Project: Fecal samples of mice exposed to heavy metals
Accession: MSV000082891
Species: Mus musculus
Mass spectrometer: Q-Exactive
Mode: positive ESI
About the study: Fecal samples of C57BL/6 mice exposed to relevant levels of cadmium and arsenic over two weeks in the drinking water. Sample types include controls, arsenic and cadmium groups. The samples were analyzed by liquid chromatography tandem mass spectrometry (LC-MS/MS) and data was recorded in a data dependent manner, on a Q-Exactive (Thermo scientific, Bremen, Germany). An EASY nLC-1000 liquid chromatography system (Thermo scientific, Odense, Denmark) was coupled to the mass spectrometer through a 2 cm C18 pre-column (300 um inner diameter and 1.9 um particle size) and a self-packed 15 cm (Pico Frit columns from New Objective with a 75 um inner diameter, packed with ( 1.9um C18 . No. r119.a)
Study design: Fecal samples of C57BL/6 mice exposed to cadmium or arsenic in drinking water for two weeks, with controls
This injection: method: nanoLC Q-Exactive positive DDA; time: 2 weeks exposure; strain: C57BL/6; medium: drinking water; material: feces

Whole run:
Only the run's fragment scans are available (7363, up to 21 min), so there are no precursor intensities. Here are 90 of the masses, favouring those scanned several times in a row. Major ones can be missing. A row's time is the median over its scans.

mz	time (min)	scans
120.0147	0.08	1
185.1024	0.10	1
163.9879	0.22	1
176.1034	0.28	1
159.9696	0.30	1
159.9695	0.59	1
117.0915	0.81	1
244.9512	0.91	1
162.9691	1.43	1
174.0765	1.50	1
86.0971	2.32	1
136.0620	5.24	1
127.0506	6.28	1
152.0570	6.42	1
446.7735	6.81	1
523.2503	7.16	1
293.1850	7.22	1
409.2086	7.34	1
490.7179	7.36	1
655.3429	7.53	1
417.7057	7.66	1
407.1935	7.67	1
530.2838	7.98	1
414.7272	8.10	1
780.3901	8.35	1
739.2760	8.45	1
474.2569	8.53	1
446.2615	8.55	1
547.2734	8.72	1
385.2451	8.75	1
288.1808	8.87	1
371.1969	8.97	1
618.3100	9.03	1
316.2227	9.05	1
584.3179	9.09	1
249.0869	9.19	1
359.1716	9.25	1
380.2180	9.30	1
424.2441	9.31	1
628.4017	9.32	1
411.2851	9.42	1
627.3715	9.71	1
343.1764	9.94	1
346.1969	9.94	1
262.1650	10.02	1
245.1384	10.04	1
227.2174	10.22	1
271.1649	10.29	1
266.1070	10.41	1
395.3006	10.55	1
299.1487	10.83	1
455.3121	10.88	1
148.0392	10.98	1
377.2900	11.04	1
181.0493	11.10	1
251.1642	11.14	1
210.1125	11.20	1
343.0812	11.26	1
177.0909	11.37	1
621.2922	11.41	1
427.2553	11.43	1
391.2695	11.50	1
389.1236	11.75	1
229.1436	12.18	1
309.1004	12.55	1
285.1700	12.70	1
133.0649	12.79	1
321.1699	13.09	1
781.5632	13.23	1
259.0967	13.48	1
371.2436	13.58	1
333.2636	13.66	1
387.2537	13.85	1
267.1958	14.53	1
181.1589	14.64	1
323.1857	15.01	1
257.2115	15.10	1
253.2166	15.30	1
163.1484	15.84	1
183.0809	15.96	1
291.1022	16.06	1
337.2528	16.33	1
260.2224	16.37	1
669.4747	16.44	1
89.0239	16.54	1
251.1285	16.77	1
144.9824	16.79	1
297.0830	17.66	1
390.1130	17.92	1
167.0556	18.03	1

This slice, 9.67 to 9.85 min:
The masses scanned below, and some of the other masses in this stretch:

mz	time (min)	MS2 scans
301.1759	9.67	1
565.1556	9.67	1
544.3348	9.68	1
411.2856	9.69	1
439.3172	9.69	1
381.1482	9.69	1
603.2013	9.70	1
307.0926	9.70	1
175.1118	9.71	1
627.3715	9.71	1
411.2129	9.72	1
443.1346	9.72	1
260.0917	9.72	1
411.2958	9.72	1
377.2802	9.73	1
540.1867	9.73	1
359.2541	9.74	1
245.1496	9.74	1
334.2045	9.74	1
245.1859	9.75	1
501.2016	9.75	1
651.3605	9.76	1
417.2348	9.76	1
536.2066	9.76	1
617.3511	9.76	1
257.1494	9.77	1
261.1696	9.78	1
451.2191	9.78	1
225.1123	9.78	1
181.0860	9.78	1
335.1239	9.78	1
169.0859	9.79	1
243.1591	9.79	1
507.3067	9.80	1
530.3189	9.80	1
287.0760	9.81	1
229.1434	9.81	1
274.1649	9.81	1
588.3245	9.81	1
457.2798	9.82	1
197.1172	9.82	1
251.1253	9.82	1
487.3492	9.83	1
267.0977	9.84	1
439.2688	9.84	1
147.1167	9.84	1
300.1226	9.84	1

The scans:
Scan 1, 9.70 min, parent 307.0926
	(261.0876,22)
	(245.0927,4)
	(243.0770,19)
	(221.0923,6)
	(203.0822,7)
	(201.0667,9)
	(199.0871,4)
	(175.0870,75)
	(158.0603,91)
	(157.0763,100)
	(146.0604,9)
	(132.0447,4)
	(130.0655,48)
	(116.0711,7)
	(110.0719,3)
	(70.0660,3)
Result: Likely formula C14H14N2O6 ([M+H]+, ion C14H15N2O6+).
Annotated peaks:
- 116.0711 = C5H10NO2+ (loss of C9H5NO4)
- 130.0655 = C9H8N+ (loss of C5H7NO6)
- 132.0447 = C8H6NO+ (loss of C6H9NO5)
- 146.0604 = C9H8NO+ (loss of C5H7NO5)
- 157.0763 = C10H9N2+ (loss of C4H6O6)
- 158.0603 = C10H8NO+ (loss of C4H7NO5)
- 175.0870 = C10H11N2O+ (loss of C4H4O5)
- 199.0871 = C12H11N2O+ (loss of C2H4O5)
- 201.0667 = C11H9N2O2+ (loss of C3H6O4)
- 203.0822 = C11H11N2O2+ (loss of C3H4O4)
- 221.0923 = C11H13N2O3+ (loss of C3H2O3)
- 243.0770 = C13H11N2O3+ (loss of CH2O2 + H2O)
- 245.0927 = C13H13N2O3+ (loss of CH2O3)
- 261.0876 = C13H13N2O4+ (loss of CH2O2)

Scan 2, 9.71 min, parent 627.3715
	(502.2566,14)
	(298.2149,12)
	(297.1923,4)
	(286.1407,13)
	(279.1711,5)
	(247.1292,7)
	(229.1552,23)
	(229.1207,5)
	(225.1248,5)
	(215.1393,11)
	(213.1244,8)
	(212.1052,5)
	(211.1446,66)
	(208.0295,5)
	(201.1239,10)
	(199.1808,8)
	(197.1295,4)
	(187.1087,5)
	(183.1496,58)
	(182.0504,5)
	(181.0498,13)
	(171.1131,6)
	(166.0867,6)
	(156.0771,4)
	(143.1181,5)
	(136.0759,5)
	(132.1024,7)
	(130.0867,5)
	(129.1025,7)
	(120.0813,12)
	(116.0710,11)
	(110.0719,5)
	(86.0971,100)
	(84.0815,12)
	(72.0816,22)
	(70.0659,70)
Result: Small ions: 132.1024 C6H14NO2+, 120.0813 C8H10N+, 116.0710 C5H10NO2+, 86.0971 C5H12N+, 84.0815 C5H10N+, 72.0816 C4H10N+, 70.0659 C4H8N+. Often a marker: 70.0659 (proline immonium); isomers are possible.

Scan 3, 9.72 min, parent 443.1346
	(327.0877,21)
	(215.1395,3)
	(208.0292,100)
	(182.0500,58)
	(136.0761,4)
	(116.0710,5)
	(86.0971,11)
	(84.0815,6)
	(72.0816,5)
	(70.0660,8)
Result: Likely formula C16H22N6O7S ([M+H]+, ion C16H23N6O7S+). Likely class: Purine nucleosides.
Annotated peaks:
- 70.0660 = C4H8N+
- 72.0816 = C4H10N+
- 84.0815 = C5H10N+
- 86.0971 = C5H12N+
- 116.0710 = C5H10NO2+
- 327.0877 = C11H15N6O4S+ (loss of C5H8O3)
Ranked candidates for C16H22N6O7S [M+H]+:
- CSc1nc(NC(=O)NC(C(=O)O)C(C)O)c2ncn(C3CC(O)C(CO)O3)c2n1 (in silico), p=0.22
- none of these, p=0.78

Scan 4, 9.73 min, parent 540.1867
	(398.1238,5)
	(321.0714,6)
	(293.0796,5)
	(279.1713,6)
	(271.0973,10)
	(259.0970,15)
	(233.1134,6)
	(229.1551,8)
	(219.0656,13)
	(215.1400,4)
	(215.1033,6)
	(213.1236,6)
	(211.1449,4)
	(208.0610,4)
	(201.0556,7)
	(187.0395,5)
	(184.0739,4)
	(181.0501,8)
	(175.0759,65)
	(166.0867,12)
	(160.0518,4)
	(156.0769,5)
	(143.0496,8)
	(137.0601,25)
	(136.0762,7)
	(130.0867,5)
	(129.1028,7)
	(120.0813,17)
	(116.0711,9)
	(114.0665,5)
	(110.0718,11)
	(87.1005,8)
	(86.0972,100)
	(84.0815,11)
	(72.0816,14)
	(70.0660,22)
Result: Small ions: 156.0769 C6H10N3O2+, 136.0762 C8H10NO+, 129.1028 C6H13N2O+, 120.0813 C8H10N+, 116.0711 C5H10NO2+, 110.0718 C5H8N3+, 86.0972 C5H12N+, 84.0815 C5H10N+, 72.0816 C4H10N+, 70.0660 C4H8N+. Often a marker: 120.0813 (phenylalanine immonium), 70.0660 (proline immonium); isomers are possible.

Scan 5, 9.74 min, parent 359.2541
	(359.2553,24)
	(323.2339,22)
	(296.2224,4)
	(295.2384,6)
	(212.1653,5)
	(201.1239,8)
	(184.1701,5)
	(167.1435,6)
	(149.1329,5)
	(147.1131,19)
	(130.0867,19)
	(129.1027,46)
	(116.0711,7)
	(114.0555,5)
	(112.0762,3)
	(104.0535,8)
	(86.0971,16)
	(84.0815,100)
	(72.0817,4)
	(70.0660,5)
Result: Level 3: related to the [M+H]+ ion of 3-hydroxydecanoyl lysine, CCCCCCCC(O)CC(=O)NC(CCCCN)C(=O)O, with +C2H2O (+42.0106 Da). Formula C18H34N2O5, [M+H]+. The scaffold is a hypothesis.
Annotated peaks:
- 84.0815 = C5H10N+
- 112.0762 = C6H10NO+
- 129.1027 = C6H13N2O+
- 130.0867 = C6H12NO2+
- 147.1131 = C6H15N2O2+
- 212.1653 = C12H22NO2+ (loss of C6H13NO3)
- 296.2224 = C17H30NO3+ (loss of CH5NO2)
- 323.2339 = C18H31N2O3+ (loss of 2 H2O)
- 359.2553 = C18H35N2O5+ (precursor)

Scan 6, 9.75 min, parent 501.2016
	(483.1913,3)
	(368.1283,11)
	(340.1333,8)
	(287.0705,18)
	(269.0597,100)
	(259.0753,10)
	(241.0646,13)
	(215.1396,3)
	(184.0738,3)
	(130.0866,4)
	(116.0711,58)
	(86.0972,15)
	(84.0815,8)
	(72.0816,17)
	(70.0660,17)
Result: Small ions: 116.0711 C5H10NO2+, 86.0972 C5H12N+, 84.0815 C5H10N+, 72.0816 C4H10N+, 70.0660 C4H8N+. Often a marker: 70.0660 (proline immonium); isomers are possible. Ranked ion formulas (unconfirmed): C21H33N4O8S+, score 0.18.

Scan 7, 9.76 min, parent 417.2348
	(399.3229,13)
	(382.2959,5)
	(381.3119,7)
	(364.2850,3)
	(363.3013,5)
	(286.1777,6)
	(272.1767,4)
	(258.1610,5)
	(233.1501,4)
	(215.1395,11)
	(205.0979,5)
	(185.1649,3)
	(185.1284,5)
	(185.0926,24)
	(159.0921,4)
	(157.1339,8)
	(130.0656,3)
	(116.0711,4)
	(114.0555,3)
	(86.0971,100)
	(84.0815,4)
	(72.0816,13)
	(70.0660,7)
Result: Likely formula C18H32N4O7 ([M+H]+, ion C18H33N4O7+). Likely class: Carboxylic acids and derivatives.
Annotated peaks:
- 70.0660 = C4H8N+
- 72.0816 = C4H10N+
- 86.0971 = C5H12N+
- 116.0711 = C5H10NO2+
- 157.1339 = C8H17N2O+
- 159.0921 = C10H11N2+
- 185.0926 = C8H13N2O3+
- 185.1284 = C9H17N2O2+
- 205.0979 = C11H13N2O2+
- 215.1395 = C10H19N2O3+
- 233.1501 = C10H21N2O4+ (loss of C8H12N2O3)
- 258.1610 = C15H20N3O+
- 286.1777 = C13H24N3O4+ (loss of C5H9NO3)

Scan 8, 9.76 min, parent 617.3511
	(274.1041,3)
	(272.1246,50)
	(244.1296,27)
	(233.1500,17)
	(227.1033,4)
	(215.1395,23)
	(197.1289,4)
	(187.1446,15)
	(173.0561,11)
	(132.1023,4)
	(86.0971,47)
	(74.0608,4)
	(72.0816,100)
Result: Composition C27H49N6O10+; not identified further.
Annotated peaks:
- 72.0816 = C4H10N+
- 74.0608 = C3H8NO+
- 86.0971 = C5H12N+
- 173.0561 = C6H9N2O4+
- 187.1446 = C9H19N2O2+
- 215.1395 = C10H19N2O3+
- 227.1033 = C10H15N2O4+
- 233.1500 = C10H21N2O4+
- 244.1296 = C10H18N3O4+
- 272.1246 = C11H18N3O5+

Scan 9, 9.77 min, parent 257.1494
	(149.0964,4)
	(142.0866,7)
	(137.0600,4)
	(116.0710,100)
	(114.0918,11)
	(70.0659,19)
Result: Likely formula C12H20N2O4 ([M+H]+, ion C12H21N2O4+). Likely class: Carboxylic acids and derivatives.
Annotated peaks:
- 70.0659 = C4H8N+ (loss of C8H13NO4)
- 114.0918 = C6H12NO+ (loss of C6H9NO3)
- 116.0710 = C5H10NO2+ (loss of C7H11NO2)
- 137.0600 = C8H9O2+ (loss of C4H12N2O2)
- 142.0866 = C7H12NO2+ (loss of C5H9NO2)
Ranked candidates for C12H20N2O4 [M+H]+:
- CC(=O)NC(C(=O)N1CCCC1C(=O)O)C(C)C, p=0.28
- none of these, p=0.72

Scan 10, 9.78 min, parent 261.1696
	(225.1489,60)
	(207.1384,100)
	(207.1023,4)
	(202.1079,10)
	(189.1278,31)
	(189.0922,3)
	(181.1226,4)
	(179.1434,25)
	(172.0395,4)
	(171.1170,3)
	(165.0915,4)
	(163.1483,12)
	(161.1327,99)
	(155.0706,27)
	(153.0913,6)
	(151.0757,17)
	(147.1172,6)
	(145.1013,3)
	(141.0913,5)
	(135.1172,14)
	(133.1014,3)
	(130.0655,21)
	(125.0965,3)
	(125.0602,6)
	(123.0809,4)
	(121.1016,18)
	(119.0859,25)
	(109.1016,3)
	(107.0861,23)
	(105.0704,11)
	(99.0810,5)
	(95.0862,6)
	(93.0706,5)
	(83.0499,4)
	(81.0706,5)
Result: Likely formula C13H24O5 ([M+H]+, ion C13H25O5+).
Annotated peaks:
- 81.0706 = C6H9+ (loss of C7H16O5)
- 93.0706 = C7H9+
- 95.0862 = C7H11+ (loss of C6H14O5)
- 99.0810 = C6H11O+ (loss of C7H14O4)
- 105.0704 = C8H9+
- 107.0861 = C8H11+
- 119.0859 = C9H11+
- 121.1016 = C9H13+
- 125.0602 = C7H9O2+
- 135.1172 = C10H15+
- 141.0913 = C8H13O2+ (loss of C5H12O3)
- 147.1172 = C11H15+
- 161.1327 = C12H17+
- 163.1483 = C12H19+
- 179.1434 = C12H19O+
- 181.1226 = C11H17O2+
- 189.1278 = C13H17O+
- 207.1384 = C13H19O2+ (loss of 3 H2O)
- 225.1489 = C13H21O3+ (loss of 2 H2O)

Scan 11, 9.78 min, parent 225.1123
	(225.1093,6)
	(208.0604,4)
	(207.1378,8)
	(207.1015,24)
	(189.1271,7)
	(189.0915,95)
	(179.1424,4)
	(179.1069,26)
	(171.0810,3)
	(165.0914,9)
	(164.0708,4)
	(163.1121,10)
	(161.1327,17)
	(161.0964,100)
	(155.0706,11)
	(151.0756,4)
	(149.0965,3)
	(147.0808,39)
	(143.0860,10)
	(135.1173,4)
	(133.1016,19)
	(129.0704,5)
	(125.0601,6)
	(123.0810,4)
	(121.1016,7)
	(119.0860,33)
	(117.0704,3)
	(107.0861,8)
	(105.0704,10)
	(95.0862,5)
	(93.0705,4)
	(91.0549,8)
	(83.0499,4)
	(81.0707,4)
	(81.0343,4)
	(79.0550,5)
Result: Likely formula C12H16O4 ([M+H]+, ion C12H17O4+).
Annotated peaks:
- 79.0550 = C6H7+ (loss of C6H10O4)
- 91.0549 = C7H7+ (loss of C5H10O4)
- 93.0705 = C7H9+ (loss of C5H8O4)
- 95.0862 = C7H11+ (loss of C5H6O4)
- 105.0704 = C8H9+ (loss of C4H8O4)
- 107.0861 = C8H11+ (loss of C4H6O4)
- 119.0860 = C9H11+ (loss of C3H6O4)
- 121.1016 = C9H13+ (loss of C3H4O4)
- 125.0601 = C7H9O2+ (loss of C5H8O2)
- 129.0704 = C10H9+
- 133.1016 = C10H13+ (loss of C2H4O4)
- 143.0860 = C11H11+
- 147.0808 = C10H11O+ (loss of C2H6O3)
- 151.0756 = C9H11O2+ (loss of C3H6O2)
- 155.0706 = C8H11O3+ (loss of C4H6O)
- 161.0964 = C11H13O+ (loss of CH2O2 + H2O)
- 163.1121 = C11H15O+ (loss of CH2O3)
- 165.0914 = C10H13O2+ (loss of C2H4O2)
- 179.1069 = C11H15O2+ (loss of CH2O2)
- 189.0915 = C12H13O2+ (loss of 2 H2O)
- 207.1015 = C12H15O3+ (loss of H2O)

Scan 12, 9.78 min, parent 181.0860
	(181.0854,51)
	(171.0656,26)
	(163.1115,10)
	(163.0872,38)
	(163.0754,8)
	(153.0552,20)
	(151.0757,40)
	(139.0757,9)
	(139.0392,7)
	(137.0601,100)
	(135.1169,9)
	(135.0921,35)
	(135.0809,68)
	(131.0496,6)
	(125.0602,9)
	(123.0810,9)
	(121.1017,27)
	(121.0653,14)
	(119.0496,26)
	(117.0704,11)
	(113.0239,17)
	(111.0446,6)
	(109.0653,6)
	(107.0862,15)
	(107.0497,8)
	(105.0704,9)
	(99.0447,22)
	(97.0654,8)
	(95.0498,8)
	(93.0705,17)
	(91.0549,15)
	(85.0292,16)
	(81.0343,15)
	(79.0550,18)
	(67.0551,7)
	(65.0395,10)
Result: Composition C10H13O3+; not identified further.
Annotated peaks:
- 65.0395 = C5H5+ (loss of C5H8O3)
- 67.0551 = C5H7+ (loss of C5H6O3)
- 79.0550 = C6H7+ (loss of C4H6O3)
- 81.0343 = C5H5O+ (loss of C5H8O2)
- 85.0292 = C4H5O2+ (loss of C6H8O)
- 91.0549 = C7H7+ (loss of C3H6O3)
- 93.0705 = C7H9+ (loss of C3H4O3)
- 95.0498 = C6H7O+ (loss of C4H6O2)
- 97.0654 = C6H9O+ (loss of C4H4O2)
- 99.0447 = C5H7O2+ (loss of C5H6O)
- 105.0704 = C8H9+ (loss of C2H4O3)
- 107.0497 = C7H7O+ (loss of C3H6O2)
- 107.0862 = C8H11+ (loss of C2H2O3)
- 109.0653 = C7H9O+ (loss of C3H4O2)
- 111.0446 = C6H7O2+ (loss of C4H6O)
- 113.0239 = C5H5O3+ (loss of C5H8)
- 117.0704 = C9H9+ (loss of CH2O2 + H2O)
- 119.0496 = C8H7O+ (loss of C2H6O2)
- 121.0653 = C8H9O+ (loss of C2H4O2)
- 123.0810 = C8H11O+ (loss of C2H2O2)
- 125.0602 = C7H9O2+ (loss of C3H4O)
- 131.0496 = C9H7O+
- 135.0809 = C9H11O+ (loss of CH2O2)
- 137.0601 = C8H9O2+ (loss of C2H4O)
- 139.0392 = C7H7O3+ (loss of C3H6)
- 139.0757 = C8H11O2+ (loss of C2H2O)
- 151.0757 = C9H11O2+ (loss of CH2O)
- 153.0552 = C8H9O3+ (loss of C2H4)
- 163.0754 = C10H11O2+ (loss of H2O)
- 181.0854 = C10H13O3+ (precursor)

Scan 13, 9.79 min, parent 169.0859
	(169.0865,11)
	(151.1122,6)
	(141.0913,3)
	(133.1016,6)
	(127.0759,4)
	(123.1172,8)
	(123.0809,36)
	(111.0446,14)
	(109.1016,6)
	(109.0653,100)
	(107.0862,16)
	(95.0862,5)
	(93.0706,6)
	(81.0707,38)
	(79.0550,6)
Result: Composition C9H13O3+; not identified further. Possibly formed in the source.
Annotated peaks:
- 79.0550 = C6H7+ (loss of C3H6O3)
- 81.0707 = C6H9+ (loss of C3H4O3)
- 93.0706 = C7H9+ (loss of C2H4O3)
- 95.0862 = C7H11+ (loss of C2H2O3)
- 107.0862 = C8H11+ (loss of CH2O3)
- 109.0653 = C7H9O+ (loss of C2H4O2)
- 111.0446 = C6H7O2+ (loss of C3H6O)
- 123.0809 = C8H11O+ (loss of CH2O2)
- 169.0865 = C9H13O3+ (precursor)

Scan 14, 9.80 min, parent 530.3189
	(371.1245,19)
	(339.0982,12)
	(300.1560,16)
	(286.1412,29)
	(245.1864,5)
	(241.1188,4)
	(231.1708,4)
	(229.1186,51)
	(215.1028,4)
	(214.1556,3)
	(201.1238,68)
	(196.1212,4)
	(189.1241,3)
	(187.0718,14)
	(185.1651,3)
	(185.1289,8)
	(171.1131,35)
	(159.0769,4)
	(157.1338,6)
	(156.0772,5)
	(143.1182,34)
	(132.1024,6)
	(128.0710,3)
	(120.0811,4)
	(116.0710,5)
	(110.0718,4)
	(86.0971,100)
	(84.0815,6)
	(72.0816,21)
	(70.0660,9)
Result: Likely formula C24H43N5O8 ([M+H]+, ion C24H44N5O8+). Likely class: Carboxylic acids and derivatives.
Annotated peaks:
- 70.0660 = C4H8N+
- 72.0816 = C4H10N+
- 84.0815 = C5H10N+
- 86.0971 = C5H12N+
- 116.0710 = C5H10NO2+
- 132.1024 = C6H14NO2+
- 143.1182 = C7H15N2O+
- 156.0772 = C6H10N3O2+
- 157.1338 = C8H17N2O+
- 171.1131 = C8H15N2O2+
- 185.1289 = C9H17N2O2+
- 187.0718 = C7H11N2O4+
- 201.1238 = C9H17N2O3+
- 229.1186 = C10H17N2O4+
- 231.1708 = C11H23N2O3+
- 241.1188 = C11H17N2O4+
- 245.1864 = C12H25N2O3+
- 286.1412 = C12H20N3O5+
- 300.1560 = C13H22N3O5+

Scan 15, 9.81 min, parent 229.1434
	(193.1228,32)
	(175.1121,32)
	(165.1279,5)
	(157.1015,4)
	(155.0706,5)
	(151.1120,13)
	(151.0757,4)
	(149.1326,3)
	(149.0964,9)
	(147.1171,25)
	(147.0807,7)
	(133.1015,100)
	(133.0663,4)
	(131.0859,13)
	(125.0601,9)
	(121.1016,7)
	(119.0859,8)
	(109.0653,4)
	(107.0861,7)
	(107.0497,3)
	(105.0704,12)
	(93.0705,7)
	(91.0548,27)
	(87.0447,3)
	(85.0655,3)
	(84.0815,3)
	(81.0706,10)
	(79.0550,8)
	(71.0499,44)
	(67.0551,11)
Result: Likely formula C12H20O4 ([M+H]+, ion C12H21O4+).
Annotated peaks:
- 67.0551 = C5H7+ (loss of C7H14O4)
- 71.0499 = C4H7O+ (loss of C8H14O3)
- 79.0550 = C6H7+ (loss of C6H14O4)
- 81.0706 = C6H9+ (loss of C6H12O4)
- 91.0548 = C7H7+
- 93.0705 = C7H9+ (loss of C5H12O4)
- 105.0704 = C8H9+
- 107.0861 = C8H11+ (loss of C4H10O4)
- 109.0653 = C7H9O+ (loss of C5H12O3)
- 119.0859 = C9H11+
- 121.1016 = C9H13+ (loss of C3H8O4)
- 125.0601 = C7H9O2+ (loss of C5H12O2)
- 131.0859 = C10H11+
- 133.0663 = C9H9O+
- 133.1015 = C10H13+
- 147.0807 = C10H11O+
- 147.1171 = C11H15+
- 149.0964 = C10H13O+
- 151.1120 = C10H15O+ (loss of C2H6O3)
- 155.0706 = C8H11O3+ (loss of C4H10O)
- 165.1279 = C11H17O+ (loss of CH2O2 + H2O)
- 175.1121 = C12H15O+ (loss of 3 H2O)
- 193.1228 = C12H17O2+ (loss of 2 H2O)

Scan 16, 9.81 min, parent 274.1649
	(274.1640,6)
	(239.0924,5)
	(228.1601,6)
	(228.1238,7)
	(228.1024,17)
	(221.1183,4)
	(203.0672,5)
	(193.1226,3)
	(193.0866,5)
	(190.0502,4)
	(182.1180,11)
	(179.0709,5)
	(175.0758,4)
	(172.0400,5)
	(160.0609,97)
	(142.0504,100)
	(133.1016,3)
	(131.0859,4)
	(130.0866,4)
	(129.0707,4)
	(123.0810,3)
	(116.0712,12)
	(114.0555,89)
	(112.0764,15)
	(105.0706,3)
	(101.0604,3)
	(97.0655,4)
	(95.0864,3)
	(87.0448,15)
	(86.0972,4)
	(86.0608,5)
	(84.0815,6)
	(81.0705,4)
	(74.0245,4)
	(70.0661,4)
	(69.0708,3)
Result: Likely formula C13H23NO5 ([M+H]+, ion C13H24NO5+). Likely class: Carboxylic acids and derivatives.
Annotated peaks:
- 84.0815 = C5H10N+ (loss of C8H14O5)
- 86.0608 = C4H8NO+ (loss of C9H16O4)
- 87.0448 = C4H7O2+ (loss of C9H17NO3)
- 112.0764 = C6H10NO+ (loss of C7H14O4)
- 114.0555 = C5H8NO2+ (loss of C8H16O3)
- 116.0712 = C5H10NO2+ (loss of C8H14O3)
- 142.0504 = C6H8NO3+ (loss of C7H16O2)
- 160.0609 = C6H10NO4+ (loss of C7H14O)
- 179.0709 = C10H11O3+
- 182.1180 = C10H16NO2+ (loss of C3H8O3)
- 193.0866 = C11H13O3+
- 228.1238 = C11H18NO4+ (loss of C2H6O)
- 228.1601 = C12H22NO3+ (loss of CH2O2)
- 274.1640 = C13H24NO5+ (precursor)
Ranked candidates for C13H23NO5 [M+H]+:
- CCCCCC(=O)CC(NCCCC(=O)O)C(=O)O (in silico), p=0.21
- none of these, p=0.79

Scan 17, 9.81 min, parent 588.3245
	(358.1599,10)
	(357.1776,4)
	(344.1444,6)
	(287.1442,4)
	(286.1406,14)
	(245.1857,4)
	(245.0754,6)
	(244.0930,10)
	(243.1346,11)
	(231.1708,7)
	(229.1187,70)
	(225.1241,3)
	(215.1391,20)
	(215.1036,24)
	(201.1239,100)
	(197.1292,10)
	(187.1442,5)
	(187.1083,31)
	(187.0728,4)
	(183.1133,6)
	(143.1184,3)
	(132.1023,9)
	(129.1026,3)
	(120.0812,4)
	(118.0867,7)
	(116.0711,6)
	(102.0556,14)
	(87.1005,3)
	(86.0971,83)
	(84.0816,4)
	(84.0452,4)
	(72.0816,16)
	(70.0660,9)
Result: [M+H]+ of C26H45N5O10; a weak lead is CCC(C)C(NC(=O)C(N)CCC(=O)O)C(=O)NC(CC(C)C)C(=O)NC(CC(=O)O)C(=O)NC(C(=O)O)C(C)C or something close to it.
Annotated peaks:
- 70.0660 = C4H8N+
- 72.0816 = C4H10N+
- 84.0816 = C5H10N+
- 86.0971 = C5H12N+
- 102.0556 = C4H8NO2+
- 116.0711 = C5H10NO2+
- 118.0867 = C5H12NO2+
- 132.1023 = C6H14NO2+
- 183.1133 = C9H15N2O2+
- 187.1083 = C8H15N2O3+
- 187.1442 = C9H19N2O2+
- 197.1292 = C10H17N2O2+
- 201.1239 = C9H17N2O3+
- 215.1036 = C9H15N2O4+
- 215.1391 = C10H19N2O3+
- 229.1187 = C10H17N2O4+
- 231.1708 = C11H23N2O3+
- 243.1346 = C11H19N2O4+
- 244.0930 = C9H14N3O5+
- 286.1406 = C12H20N3O5+

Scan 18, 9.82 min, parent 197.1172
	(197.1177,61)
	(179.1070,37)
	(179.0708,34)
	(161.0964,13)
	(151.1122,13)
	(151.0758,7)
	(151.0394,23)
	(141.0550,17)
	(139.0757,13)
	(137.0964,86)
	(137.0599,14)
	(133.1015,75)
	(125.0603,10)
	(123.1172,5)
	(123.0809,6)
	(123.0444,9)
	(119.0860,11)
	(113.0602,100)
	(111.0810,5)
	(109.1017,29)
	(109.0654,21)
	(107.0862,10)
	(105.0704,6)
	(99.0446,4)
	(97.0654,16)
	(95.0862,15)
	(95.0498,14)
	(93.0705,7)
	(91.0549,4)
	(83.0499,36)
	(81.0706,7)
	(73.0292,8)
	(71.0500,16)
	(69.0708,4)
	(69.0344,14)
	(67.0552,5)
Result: Likely formula C11H16O3 ([M+H]+, ion C11H17O3+).
Annotated peaks:
- 67.0552 = C5H7+ (loss of C6H10O3)
- 69.0344 = C4H5O+ (loss of C7H12O2)
- 69.0708 = C5H9+ (loss of C6H8O3)
- 71.0500 = C4H7O+ (loss of C7H10O2)
- 73.0292 = C3H5O2+ (loss of C8H12O)
- 81.0706 = C6H9+ (loss of C5H8O3)
- 83.0499 = C5H7O+ (loss of C6H10O2)
- 91.0549 = C7H7+ (loss of C4H10O3)
- 93.0705 = C7H9+ (loss of C4H8O3)
- 95.0498 = C6H7O+ (loss of C5H10O2)
- 95.0862 = C7H11+ (loss of C4H6O3)
- 97.0654 = C6H9O+ (loss of C5H8O2)
- 99.0446 = C5H7O2+ (loss of C6H10O)
- 105.0704 = C8H9+ (loss of C3H8O3)
- 107.0862 = C8H11+ (loss of C3H6O3)
- 109.0654 = C7H9O+ (loss of C4H8O2)
- 109.1017 = C8H13+ (loss of C3H4O3)
- 111.0810 = C7H11O+ (loss of C4H6O2)
- 113.0602 = C6H9O2+ (loss of C5H8O)
- 119.0860 = C9H11+ (loss of C2H6O3)
- 123.0444 = C7H7O2+ (loss of C4H10O)
- 123.0809 = C8H11O+ (loss of C3H6O2)
- 123.1172 = C9H15+ (loss of C2H2O3)
- 125.0603 = C7H9O2+ (loss of C4H8O)
- 133.1015 = C10H13+ (loss of CH2O2 + H2O)
- 137.0599 = C8H9O2+ (loss of C3H8O)
- 137.0964 = C9H13O+ (loss of C2H4O2)
- 139.0757 = C8H11O2+ (loss of C3H6O)
- 141.0550 = C7H9O3+ (loss of C4H8)
- 151.0758 = C9H11O2+ (loss of C2H6O)
- 151.1122 = C10H15O+ (loss of CH2O2)
- 161.0964 = C11H13O+ (loss of 2 H2O)
- 179.1070 = C11H15O2+ (loss of H2O)
- 197.1177 = C11H17O3+ (precursor)
Ranked candidates for C11H16O3 [M+H]+:
- Loliolide, CC1(C)CC(O)CC2(C)OC(=O)C=C12, p=0.06
- 3-Oxo-2(R)-(2Z)2-penten-1(R)-yl-cyclopentaneacetic acid, CC=CCC1CC(=O)CC1CC(=O)O, p=0.04
- none of these, p=0.90

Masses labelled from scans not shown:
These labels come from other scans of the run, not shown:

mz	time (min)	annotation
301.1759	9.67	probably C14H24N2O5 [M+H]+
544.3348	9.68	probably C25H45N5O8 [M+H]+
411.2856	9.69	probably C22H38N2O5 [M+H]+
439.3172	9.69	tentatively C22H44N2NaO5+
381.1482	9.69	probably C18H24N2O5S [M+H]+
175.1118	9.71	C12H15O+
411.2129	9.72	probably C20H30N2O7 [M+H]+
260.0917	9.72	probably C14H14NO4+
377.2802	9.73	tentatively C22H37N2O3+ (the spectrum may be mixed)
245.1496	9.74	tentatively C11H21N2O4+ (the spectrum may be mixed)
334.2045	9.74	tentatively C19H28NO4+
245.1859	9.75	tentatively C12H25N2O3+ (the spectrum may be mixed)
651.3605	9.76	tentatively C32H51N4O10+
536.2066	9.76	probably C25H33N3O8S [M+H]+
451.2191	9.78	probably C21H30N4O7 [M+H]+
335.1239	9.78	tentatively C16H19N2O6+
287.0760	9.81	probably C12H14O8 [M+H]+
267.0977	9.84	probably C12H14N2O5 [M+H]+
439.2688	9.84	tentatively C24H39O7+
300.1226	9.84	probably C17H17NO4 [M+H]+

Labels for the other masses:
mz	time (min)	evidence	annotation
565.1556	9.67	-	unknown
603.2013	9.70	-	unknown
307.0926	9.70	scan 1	probably C14H14N2O6 [M+H]+
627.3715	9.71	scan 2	unknown
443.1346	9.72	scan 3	probably C16H22N6O7S [M+H]+
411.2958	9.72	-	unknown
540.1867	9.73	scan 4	unknown
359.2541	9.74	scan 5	probably C18H34N2O5 [M+H]+
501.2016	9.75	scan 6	unknown
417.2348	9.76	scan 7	probably C18H32N4O7 [M+H]+
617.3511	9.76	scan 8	C27H49N6O10+
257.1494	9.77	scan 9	probably C12H20N2O4 [M+H]+
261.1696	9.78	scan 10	probably C13H24O5 [M+H]+
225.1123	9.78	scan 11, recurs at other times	probably C12H16O4 [M+H]+ (perhaps background, or a peak's tail)
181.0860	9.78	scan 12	C10H13O3+
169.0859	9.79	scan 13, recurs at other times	C9H13O3+ (perhaps background, or a peak's tail)
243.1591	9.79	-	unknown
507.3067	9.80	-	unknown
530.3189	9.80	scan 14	probably C24H43N5O8 [M+H]+
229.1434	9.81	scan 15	probably C12H20O4 [M+H]+
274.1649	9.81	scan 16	probably C13H23NO5 [M+H]+
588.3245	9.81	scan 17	tentatively CCC(C)C(NC(=O)C(N)CCC(=O)O)C(=O)NC(CC(C)C)C(=O)NC(CC(=O)O)C(=O)NC(C(=O)O)C(C)C or an isomer, C26H45N5O10 [M+H]+
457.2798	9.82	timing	probably [2M+H]+ of the molecule that gives 229.1434 (C12H20O4)
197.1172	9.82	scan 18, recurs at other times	probably C11H16O3 [M+H]+ (perhaps background, or a peak's tail)
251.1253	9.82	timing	probably [M+Na]+ of the molecule that gives 229.1434 (C12H20O4)
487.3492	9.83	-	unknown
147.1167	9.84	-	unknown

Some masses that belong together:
- At 9.81 min, 3 masses probably come from one molecule, C12H20O4: 229.1434 [M+H]+, 251.1253 [M+Na]+ and 457.2798 [2M+H]+.